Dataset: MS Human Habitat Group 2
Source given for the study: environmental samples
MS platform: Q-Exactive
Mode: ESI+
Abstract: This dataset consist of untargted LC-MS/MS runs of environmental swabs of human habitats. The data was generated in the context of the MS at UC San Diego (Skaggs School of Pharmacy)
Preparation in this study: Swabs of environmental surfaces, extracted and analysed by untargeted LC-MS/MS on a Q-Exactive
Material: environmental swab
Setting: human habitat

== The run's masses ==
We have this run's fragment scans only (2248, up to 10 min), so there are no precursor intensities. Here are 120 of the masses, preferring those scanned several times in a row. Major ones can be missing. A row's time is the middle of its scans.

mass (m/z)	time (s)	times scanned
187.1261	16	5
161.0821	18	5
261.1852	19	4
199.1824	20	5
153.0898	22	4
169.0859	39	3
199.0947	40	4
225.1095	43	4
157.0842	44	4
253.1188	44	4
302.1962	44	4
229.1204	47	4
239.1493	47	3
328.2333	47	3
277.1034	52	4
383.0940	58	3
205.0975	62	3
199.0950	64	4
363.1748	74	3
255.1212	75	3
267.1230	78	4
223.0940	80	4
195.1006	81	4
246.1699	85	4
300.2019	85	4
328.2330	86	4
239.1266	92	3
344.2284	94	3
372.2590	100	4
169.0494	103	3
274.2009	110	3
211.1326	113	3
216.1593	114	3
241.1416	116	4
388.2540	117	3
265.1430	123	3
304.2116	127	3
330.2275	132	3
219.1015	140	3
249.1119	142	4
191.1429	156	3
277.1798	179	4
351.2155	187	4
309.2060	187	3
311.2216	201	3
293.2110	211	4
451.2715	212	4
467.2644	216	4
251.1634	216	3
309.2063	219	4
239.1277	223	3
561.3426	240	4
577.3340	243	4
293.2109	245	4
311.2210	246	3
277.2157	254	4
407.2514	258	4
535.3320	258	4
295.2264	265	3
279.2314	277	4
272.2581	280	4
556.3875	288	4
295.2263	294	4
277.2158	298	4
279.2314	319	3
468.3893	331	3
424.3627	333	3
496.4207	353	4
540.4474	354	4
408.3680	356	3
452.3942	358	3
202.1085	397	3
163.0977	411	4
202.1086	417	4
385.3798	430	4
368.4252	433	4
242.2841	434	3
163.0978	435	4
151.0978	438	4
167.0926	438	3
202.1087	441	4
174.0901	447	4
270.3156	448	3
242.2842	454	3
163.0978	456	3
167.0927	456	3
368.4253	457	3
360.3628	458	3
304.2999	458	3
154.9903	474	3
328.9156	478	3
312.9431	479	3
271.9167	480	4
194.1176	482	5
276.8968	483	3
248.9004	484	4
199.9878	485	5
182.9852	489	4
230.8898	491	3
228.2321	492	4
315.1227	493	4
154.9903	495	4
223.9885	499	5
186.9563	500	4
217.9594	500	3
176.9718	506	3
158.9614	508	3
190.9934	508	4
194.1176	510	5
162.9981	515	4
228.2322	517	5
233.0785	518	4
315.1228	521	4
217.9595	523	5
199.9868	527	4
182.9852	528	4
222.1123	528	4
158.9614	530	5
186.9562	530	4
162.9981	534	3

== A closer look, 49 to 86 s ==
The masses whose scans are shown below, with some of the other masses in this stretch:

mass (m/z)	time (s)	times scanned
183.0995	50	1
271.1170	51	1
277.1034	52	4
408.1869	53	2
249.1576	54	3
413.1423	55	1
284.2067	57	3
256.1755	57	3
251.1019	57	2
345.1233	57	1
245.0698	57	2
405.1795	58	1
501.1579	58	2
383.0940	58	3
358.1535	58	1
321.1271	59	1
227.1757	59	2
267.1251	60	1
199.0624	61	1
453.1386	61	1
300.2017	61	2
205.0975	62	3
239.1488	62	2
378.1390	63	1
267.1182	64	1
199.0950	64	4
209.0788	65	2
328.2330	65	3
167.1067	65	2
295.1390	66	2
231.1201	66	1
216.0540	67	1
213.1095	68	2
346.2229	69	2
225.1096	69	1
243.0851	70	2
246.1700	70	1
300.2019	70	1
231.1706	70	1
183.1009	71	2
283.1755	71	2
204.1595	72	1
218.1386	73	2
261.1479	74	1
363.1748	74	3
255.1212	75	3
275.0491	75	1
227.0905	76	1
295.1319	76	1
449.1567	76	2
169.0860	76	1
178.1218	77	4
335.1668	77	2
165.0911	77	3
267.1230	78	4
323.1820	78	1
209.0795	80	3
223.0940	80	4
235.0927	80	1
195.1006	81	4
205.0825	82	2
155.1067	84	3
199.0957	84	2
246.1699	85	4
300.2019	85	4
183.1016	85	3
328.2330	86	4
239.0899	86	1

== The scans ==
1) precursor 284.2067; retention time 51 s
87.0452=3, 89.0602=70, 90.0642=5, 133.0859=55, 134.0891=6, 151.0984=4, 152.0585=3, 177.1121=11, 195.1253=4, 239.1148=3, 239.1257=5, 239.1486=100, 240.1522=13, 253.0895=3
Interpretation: Losses from the precursor: C2H7N to 239.1486. Ion formula probably C12H30NO6+. This spectrum alone may not be enough to confirm it. Estimated probability 0.68.

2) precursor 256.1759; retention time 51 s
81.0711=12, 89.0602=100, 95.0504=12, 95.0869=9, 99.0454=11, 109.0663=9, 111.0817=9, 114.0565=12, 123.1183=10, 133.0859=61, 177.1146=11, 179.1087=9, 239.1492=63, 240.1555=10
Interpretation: Losses from the precursor: NH3 to 239.1492. Fragments: 239.1492 C10H23O6+, 89.0602 C4H9O2+. Ion formula probably C10H26NO6+. Estimated probability 0.81.
Candidates for C10H22O6 [M+NH4]+, with the chance of each:
pentaethylene glycol, OCCOCCOCCOCCOCCO: 0.22
other: 0.78

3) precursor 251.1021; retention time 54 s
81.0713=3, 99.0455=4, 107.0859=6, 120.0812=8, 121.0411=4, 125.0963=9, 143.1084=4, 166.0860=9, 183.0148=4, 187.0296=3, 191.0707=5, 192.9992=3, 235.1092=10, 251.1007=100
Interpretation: Fragments with one fitting formula: 120.0812 C8H10N+, 107.0859 C8H11+. Candidate ion formulas, none certain: C12H15N2O4+, score 0.50. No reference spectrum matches.

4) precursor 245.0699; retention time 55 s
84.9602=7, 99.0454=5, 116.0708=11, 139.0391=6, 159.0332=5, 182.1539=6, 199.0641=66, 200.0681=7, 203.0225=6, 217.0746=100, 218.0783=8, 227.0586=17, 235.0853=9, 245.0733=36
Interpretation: Reads as metal adduct ion. This scan alone may not settle the call. Estimated probability 0.83.

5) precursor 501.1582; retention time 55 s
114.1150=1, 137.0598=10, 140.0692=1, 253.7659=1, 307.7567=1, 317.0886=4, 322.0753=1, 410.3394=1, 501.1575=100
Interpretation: Tentatively Kelampayoside A, COc1cc(OC2OC(COC3OCC(O)(CO)C3O)C(O)C(O)C2O)cc(OC)c1OC or a related isomer (C20H30O13, [M+Na]+). This scan alone may not settle the call. Estimated probability 0.62.
Candidates for C20H30O13 [M+Na]+, with the chance of each:
Kelampayoside A, COc1cc(OC2OC(COC3OCC(O)(CO)C3O)C(O)C(O)C2O)cc(OC)c1OC: 0.13
COc1cc(OC2OC(COC3OCC(O)C(O)C3O)C(O)C(O)C2O)cc(OC)c1OC: 0.04
other: 0.83

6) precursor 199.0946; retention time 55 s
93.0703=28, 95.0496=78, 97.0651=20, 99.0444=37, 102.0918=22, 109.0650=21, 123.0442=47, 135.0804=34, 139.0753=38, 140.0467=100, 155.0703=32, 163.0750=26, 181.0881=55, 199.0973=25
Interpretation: Fragments with one fitting formula: 123.0442 C7H7O2+. No confident formula. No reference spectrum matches.

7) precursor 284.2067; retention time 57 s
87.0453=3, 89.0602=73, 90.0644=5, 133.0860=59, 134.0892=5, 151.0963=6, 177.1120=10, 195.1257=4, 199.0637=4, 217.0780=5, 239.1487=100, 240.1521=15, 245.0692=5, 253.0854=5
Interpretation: Losses from the precursor: C2H7N to 239.1487. Ion C12H30NO6+, likely [M+NH4]+ of C12H26O6; structure open. This scan alone may not settle the call. Estimated probability 0.74.

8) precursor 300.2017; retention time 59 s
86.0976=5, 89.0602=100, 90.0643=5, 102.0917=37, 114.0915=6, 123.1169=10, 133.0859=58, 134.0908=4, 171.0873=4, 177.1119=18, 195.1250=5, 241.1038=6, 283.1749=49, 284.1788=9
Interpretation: Fragments: 283.1749 C12H27O7+, 123.1169 C9H15+, 89.0602 C4H9O2+. Ion formula C12H30NO7+; adduct and structure open. Estimated probability 1.00.

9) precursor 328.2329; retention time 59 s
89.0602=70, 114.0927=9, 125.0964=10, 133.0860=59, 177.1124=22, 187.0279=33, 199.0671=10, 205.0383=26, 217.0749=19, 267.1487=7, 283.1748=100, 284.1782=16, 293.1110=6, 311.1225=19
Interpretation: Losses from the precursor: C2H7N to 283.1748. Ion C14H34NO7+, likely [M+NH4]+ of C14H30O7; structure open. This scan alone may not settle the call. Estimated probability 0.86.
Candidates for C14H30O7 [M+NH4]+, with the chance of each:
CCOCCOCCOCCOCCOCCOCCO: 0.10
other: 0.90

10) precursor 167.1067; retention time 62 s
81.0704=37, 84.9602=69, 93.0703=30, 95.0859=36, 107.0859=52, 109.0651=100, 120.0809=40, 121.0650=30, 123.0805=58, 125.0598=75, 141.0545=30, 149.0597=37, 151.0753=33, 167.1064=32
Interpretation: Losses from the precursor: C3H6 to 125.0598, C2H6O to 121.0650, C2H4O2 to 107.0859. Fragments with one fitting formula: 125.0598 C7H9O2+, 120.0809 C8H10N+, 109.0651 C7H9O+, 107.0859 C8H11+, 81.0704 C6H9+. No confident formula. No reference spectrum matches.

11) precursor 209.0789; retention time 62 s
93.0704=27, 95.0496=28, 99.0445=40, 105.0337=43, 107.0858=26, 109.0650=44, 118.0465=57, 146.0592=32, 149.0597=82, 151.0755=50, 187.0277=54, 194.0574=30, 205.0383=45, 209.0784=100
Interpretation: Ion formula probably C9H14NaO4+. This spectrum alone may not be enough to confirm it.

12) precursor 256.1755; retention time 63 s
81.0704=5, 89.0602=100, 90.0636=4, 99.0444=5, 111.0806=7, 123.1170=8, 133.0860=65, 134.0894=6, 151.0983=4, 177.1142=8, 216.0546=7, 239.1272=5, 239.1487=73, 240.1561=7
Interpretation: Losses from the precursor: NH3 to 239.1487. Assigned ions: 239.1487 C10H23O6+, 123.1170 C9H15+, 89.0602 C4H9O2+. [M+NH4]+ of C10H22O6, probably pentaethylene glycol, OCCOCCOCCOCCOCCO. Estimated probability 0.88. Class: Organooxygen compounds.
Candidates for C10H22O6 [M+NH4]+, with the chance of each:
pentaethylene glycol, OCCOCCOCCOCCOCCO: 0.88
other: 0.12

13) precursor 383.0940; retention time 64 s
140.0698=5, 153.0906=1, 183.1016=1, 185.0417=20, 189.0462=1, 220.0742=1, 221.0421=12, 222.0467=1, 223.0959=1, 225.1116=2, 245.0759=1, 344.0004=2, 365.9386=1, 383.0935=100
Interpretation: Losses from the precursor: C6H10O5 to 221.0421. Ion C15H20NaO10+, likely [M+Na]+ of C15H20O10; structure open. This scan alone may not settle the call. Estimated probability 0.92.
Candidates for C15H20O10 [M+Na]+, with the chance of each:
Benzoic acid + 1O, 2MeO, O-Hex, COc1cc(C(=O)OC2OC(CO)C(O)C(O)C2O)cc(OC)c1O: 0.08
COc1cc(C(=O)OC2OC(CO)C(O)C(O)C2O)cc(O)c1OC: 0.05
Glucosyringic acid, COc1cc(C(=O)O)cc(OC)c1OC1OC(CO)C(O)C(O)C1O: 0.04
other: 0.83

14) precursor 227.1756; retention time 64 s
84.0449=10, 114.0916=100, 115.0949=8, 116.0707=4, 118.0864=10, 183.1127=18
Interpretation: Assigned product ions: 183.1127 C9H15N2O2+, 118.0864 C5H12NO2+, 114.0916 C6H12NO+, 84.0449 C4H6NO+. Ion formula C12H23N2O2+; adduct and structure open. Estimated probability 0.96.

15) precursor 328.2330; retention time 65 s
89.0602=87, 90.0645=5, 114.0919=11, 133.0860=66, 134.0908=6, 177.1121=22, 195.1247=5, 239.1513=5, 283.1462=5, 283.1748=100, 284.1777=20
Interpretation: Losses from the precursor: C2H7N to 283.1748. Peaks explained: 283.1748 C12H27O7+, 177.1121 C8H17O4+, 89.0602 C4H9O2+. Tentatively CCOCCOCCOCCOCCOCCOCCO (C14H30O7, [M+NH4]+). Estimated probability 0.61. Class: Organooxygen compounds.
Candidates for C14H30O7 [M+NH4]+, with the chance of each:
CCOCCOCCOCCOCCOCCOCCO: 0.61
other: 0.39

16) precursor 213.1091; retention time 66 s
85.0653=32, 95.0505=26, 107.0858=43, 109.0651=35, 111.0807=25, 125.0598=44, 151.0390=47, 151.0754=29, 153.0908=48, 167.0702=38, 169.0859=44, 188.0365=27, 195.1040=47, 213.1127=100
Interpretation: Fragments with one fitting formula: 85.0653 C5H9O+. No confident formula. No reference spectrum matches.

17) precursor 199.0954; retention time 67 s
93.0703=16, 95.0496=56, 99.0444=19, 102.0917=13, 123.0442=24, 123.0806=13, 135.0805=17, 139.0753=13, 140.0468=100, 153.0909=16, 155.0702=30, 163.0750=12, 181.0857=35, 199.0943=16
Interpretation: Losses from the precursor: H2O to 181.0857, 2 H2O to 163.0750, CH2O2 to 153.0909, C2H4O2 to 139.0753. Ion C10H15O4+, likely [M+H]+ of C10H14O4; structure open. This scan alone may not settle the call. Estimated probability 0.82.

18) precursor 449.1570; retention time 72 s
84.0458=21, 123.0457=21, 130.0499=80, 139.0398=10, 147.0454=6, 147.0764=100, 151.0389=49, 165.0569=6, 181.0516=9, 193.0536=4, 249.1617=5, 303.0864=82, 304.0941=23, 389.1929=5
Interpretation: Fragment formulas: 303.0864 C16H15O6+, 147.0764 C5H11N2O3+. Ion C21H25N2O9+, likely [M+H]+ of C21H24N2O9; structure open. Estimated probability 0.88.
Candidates for C21H24N2O9 [M+H]+, with the chance of each:
NC(=O)CCC(NCc1c(O)cc(O)c2c1OC(c1ccc(O)c(O)c1)C(O)C2)C(=O)O (in silico): 0.15
other: 0.85

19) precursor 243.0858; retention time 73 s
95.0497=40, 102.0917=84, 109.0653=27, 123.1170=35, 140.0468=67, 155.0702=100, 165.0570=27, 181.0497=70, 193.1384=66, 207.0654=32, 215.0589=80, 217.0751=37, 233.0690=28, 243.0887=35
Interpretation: Losses from the precursor: 2 H2O to 207.0654. Fragment formulas: 207.0654 C11H11O4+, 181.0497 C9H9O4+, 155.0702 C8H11O3+, 95.0497 C6H7O+. Tentatively 2,3-dihydroxy-1-(4-hydroxy-3,5-dimethoxyphenyl)propan-1-one, COc1cc(C(=O)C(O)CO)cc(OC)c1O (C11H14O6, [M+H]+).

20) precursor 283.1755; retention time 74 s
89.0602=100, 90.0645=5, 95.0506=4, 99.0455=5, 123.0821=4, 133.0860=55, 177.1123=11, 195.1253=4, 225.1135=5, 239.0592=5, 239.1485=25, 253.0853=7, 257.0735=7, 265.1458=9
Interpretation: [M+H]+ of C12H26O7, probably Hexaethylene glycol, OCCOCCOCCOCCOCCOCCO. This scan alone may not settle the call. Estimated probability 0.81.
Candidates for C12H26O7 [M+H]+, with the chance of each:
Hexaethylene glycol, OCCOCCOCCOCCOCCOCCO: 0.81
other: 0.19

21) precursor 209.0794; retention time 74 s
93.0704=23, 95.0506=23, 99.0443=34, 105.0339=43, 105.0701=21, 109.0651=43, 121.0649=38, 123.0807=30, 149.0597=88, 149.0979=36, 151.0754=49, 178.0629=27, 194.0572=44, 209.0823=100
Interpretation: Losses from the precursor: C2H4O2 to 149.0597. Ion formula probably C11H13O4+. This scan alone may not settle the call. Estimated probability 0.82.

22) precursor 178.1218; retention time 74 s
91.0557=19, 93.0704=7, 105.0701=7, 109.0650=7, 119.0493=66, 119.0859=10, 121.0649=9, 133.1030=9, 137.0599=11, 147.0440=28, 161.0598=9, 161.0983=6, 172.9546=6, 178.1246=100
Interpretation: Losses from the precursor: C3H9N to 119.0493. Fragments with one fitting formula: 121.0649 C8H9O+, 119.0859 C9H11+, 109.0650 C7H9O+, 105.0701 C8H9+, 93.0704 C7H9+. No confident formula. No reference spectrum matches.

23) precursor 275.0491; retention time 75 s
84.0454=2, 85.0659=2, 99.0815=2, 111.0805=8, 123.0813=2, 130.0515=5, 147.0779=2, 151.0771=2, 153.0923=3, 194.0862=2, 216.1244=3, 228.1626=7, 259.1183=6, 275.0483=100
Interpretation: Ion formula probably C13H11N2O3S+.

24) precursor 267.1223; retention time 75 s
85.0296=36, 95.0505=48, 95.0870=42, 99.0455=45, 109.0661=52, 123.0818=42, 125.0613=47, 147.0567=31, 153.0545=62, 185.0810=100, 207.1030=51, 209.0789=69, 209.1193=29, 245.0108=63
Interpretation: No confident formula. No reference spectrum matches.

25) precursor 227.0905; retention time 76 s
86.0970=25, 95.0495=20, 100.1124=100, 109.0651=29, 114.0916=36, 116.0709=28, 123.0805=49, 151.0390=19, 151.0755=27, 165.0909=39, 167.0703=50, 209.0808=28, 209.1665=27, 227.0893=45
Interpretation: Losses from the precursor: H2O to 209.0808, C2H4O2 to 167.0703, C5H8O4 to 95.0495. Fragments with one fitting formula: 116.0709 C5H10NO2+, 109.0651 C7H9O+, 95.0495 C6H7O+. No confident formula. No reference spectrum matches.

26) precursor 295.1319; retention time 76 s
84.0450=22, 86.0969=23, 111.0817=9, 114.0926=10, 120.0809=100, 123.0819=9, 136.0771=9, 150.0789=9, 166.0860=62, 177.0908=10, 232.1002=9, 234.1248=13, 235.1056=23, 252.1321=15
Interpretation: Fragments with one fitting formula: 120.0809 C8H10N+, 86.0969 C5H12N+, 84.0450 C4H6NO+. Candidate ion formulas, none certain: C13H20N4O2P+, score 0.12. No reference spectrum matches.

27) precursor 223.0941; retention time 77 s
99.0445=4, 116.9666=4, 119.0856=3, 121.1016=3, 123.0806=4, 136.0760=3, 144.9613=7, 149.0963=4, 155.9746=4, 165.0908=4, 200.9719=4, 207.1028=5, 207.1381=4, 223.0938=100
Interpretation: Fragments: 165.0908 C10H13O2+, 149.0963 C10H13O+, 99.0445 C5H7O2+. Ion C10H16NaO4+, likely [M+Na]+ of C10H16O4; structure open.

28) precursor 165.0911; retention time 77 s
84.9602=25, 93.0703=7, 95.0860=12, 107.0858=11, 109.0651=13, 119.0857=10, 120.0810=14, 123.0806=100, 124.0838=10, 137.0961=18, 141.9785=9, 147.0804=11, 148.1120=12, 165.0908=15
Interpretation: Elutes with scan 27, and the two masses fit one molecule, C10H16O4, as [M+Na]+ there and [M+H-2H2O]+ here. Without that clue: Losses from the precursor: H2O to 147.0804, CO to 137.0961. Candidate ion formulas, none certain: C10H13O2+, score 0.83. Under C10H13O2+: assigned product ions: 147.0804 C10H11O+, 137.0961 C9H13O+, 119.0857 C9H11+, 109.0651 C7H9O+, 107.0858 C8H11+, 95.0860 C7H11+. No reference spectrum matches.

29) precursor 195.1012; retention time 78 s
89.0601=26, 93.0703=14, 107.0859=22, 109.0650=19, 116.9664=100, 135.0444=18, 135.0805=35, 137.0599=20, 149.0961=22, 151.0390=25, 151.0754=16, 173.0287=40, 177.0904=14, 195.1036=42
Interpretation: Losses from the precursor: H2O to 177.0904, CH2O2 to 149.0961. Fragment formulas: 151.0390 C8H7O3+, 107.0859 C8H11+. Ion C11H15O3+, likely [M+H]+ of C11H14O3; structure open. Estimated probability 0.93.

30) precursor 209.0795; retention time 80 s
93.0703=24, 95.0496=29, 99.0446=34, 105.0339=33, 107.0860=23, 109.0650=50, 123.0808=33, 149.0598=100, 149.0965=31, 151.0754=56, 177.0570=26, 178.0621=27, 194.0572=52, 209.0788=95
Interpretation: Losses from the precursor: C2H4O2 to 149.0598. Fragments with one fitting formula: 149.0965 C10H13O+, 109.0650 C7H9O+, 99.0446 C5H7O2+, 95.0496 C6H7O+, 93.0703 C7H9+. No confident formula. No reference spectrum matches.

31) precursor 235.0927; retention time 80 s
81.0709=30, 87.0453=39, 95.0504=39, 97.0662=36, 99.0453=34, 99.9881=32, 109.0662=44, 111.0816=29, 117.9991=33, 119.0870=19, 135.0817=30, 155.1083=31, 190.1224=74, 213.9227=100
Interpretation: No confident formula. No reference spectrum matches.

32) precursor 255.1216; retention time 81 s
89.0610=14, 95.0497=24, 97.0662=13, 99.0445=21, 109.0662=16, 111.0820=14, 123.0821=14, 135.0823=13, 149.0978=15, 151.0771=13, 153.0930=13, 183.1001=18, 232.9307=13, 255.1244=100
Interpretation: Fragments with one fitting formula: 99.0445 C5H7O2+, 95.0497 C6H7O+. No confident formula. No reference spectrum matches.

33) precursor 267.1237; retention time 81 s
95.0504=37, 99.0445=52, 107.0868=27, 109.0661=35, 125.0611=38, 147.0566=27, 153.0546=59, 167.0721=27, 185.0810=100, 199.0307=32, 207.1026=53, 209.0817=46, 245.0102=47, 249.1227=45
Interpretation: Losses from the precursor: C2H4O2 to 207.1026. Fragments with one fitting formula: 99.0445 C5H7O2+. Candidate ion formulas, none certain: C14H19O5+, score 0.09. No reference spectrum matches.

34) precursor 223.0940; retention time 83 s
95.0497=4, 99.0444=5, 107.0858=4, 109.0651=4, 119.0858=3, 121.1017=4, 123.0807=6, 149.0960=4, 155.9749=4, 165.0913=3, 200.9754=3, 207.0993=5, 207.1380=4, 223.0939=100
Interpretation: Assigned product ions: 149.0960 C10H13O+, 99.0444 C5H7O2+. Ion formula probably C10H16NaO4+.

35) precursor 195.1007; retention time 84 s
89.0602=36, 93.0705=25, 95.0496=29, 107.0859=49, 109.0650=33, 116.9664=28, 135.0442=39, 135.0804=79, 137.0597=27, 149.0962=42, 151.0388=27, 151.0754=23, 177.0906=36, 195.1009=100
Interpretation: Losses from the precursor: H2O to 177.0906, CH2O2 to 149.0962. Fragments: 149.0962 C10H13O+, 107.0859 C8H11+. Ion C11H15O3+, likely [M+H]+ of C11H14O3; structure open. Estimated probability 0.84.

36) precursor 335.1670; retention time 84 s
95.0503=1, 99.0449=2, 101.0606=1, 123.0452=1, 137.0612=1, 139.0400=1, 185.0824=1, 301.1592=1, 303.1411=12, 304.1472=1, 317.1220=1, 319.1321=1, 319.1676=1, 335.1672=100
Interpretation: Losses from the precursor: CH4O to 303.1411. Fragments with one fitting formula: 101.0606 C5H9O2+, 99.0449 C5H7O2+. No confident formula. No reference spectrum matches.

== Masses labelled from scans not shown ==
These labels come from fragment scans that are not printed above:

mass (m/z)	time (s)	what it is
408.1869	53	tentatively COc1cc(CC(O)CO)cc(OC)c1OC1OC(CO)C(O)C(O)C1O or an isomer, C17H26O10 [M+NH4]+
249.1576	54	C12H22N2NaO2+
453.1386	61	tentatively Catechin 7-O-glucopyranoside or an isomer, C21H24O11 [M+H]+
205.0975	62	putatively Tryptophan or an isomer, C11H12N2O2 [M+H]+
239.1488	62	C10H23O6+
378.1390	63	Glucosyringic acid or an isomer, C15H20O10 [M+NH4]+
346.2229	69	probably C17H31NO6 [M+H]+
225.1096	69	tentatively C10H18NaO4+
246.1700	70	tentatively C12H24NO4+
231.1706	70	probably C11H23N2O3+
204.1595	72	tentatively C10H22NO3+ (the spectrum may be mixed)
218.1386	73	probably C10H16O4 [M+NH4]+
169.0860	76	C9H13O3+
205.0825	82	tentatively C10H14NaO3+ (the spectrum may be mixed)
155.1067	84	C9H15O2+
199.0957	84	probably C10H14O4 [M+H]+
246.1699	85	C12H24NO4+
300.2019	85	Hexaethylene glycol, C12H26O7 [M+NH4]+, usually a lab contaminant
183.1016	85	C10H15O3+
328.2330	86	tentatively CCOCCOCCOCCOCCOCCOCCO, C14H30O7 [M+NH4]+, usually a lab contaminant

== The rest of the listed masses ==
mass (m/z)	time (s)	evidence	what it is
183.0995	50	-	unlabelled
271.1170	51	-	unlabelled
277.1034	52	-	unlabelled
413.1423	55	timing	probably [M+Na]+ of the molecule that gives 408.1869 (tentatively COc1cc(CC(O)CO)cc(OC)c1OC1OC(CO)C(O)C(O)C1O or an isomer)
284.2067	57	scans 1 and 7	probably C12H26O6 [M+NH4]+
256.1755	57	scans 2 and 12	likely pentaethylene glycol, C10H22O6 [M+NH4]+, usually a lab contaminant
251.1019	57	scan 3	unlabelled
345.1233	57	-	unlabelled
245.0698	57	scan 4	probably a metal adduct ion
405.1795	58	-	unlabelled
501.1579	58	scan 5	tentatively Kelampayoside A or an isomer, C20H30O13 [M+Na]+
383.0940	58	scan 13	probably C15H20O10 [M+Na]+
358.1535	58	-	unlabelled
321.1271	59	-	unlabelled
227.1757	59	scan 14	C12H23N2O2+
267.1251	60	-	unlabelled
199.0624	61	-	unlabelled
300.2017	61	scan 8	C12H30NO7+
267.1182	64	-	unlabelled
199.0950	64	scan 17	probably C10H14O4 [M+H]+
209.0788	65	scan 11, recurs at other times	tentatively C9H14NaO4+ (perhaps background, or a peak's tail)
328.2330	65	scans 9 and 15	tentatively CCOCCOCCOCCOCCOCCOCCO, C14H30O7 [M+NH4]+, usually a lab contaminant
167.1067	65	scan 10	unlabelled
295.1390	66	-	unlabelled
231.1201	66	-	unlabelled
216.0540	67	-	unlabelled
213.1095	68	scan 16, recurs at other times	unlabelled (perhaps background, or a peak's tail)
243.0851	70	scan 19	tentatively 2,3-dihydroxy-1-(4-hydroxy-3,5-dimethoxyphenyl)propan-1-one, C11H14O6 [M+H]+
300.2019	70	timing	probably [M+NH4]+ of the molecule that gives 283.1755 (likely Hexaethylene glycol), usually a lab contaminant
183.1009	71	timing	probably [M+H-H2O]+ of the molecule that gives 218.1386 (C10H16O4)
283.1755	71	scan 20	likely Hexaethylene glycol, C12H26O7 [M+H]+, usually a lab contaminant
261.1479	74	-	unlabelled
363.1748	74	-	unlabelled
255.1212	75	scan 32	unlabelled
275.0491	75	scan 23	tentatively C13H11N2O3S+
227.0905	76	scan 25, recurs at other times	unlabelled (perhaps background, or a peak's tail)
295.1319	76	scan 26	unlabelled
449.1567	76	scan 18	probably C21H24N2O9 [M+H]+
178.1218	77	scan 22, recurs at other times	unlabelled (perhaps background, or a peak's tail)
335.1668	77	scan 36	unlabelled
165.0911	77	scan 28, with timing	probably [M+H-2H2O]+ of the molecule that gives 223.0940 (C10H16O4)
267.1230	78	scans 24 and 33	unlabelled
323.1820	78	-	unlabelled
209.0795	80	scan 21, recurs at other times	tentatively C11H13O4+ (perhaps background, or a peak's tail)
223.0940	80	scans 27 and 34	probably C10H16O4 [M+Na]+
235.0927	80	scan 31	unlabelled
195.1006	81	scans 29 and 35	probably C11H14O3 [M+H]+
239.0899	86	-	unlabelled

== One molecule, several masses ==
- At 53 s, 2 masses probably come from one molecule, tentatively COc1cc(CC(O)CO)cc(OC)c1OC1OC(CO)C(O)C(O)C1O or an isomer (C17H26O10): 408.1869 [M+NH4]+ and 413.1423 [M+Na]+.
- At 71 s, 2 masses probably come from one molecule, likely Hexaethylene glycol (C12H26O7), usually a lab contaminant: 283.1755 [M+H]+ and 300.2019 [M+NH4]+.
- At 73 s, 2 masses probably come from one molecule, C10H16O4: 218.1386 [M+NH4]+ and 183.1009 [M+H-H2O]+.
- At 80 s, 2 masses probably come from one molecule, C10H16O4: 223.0940 [M+Na]+ and 165.0911 [M+H-2H2O]+.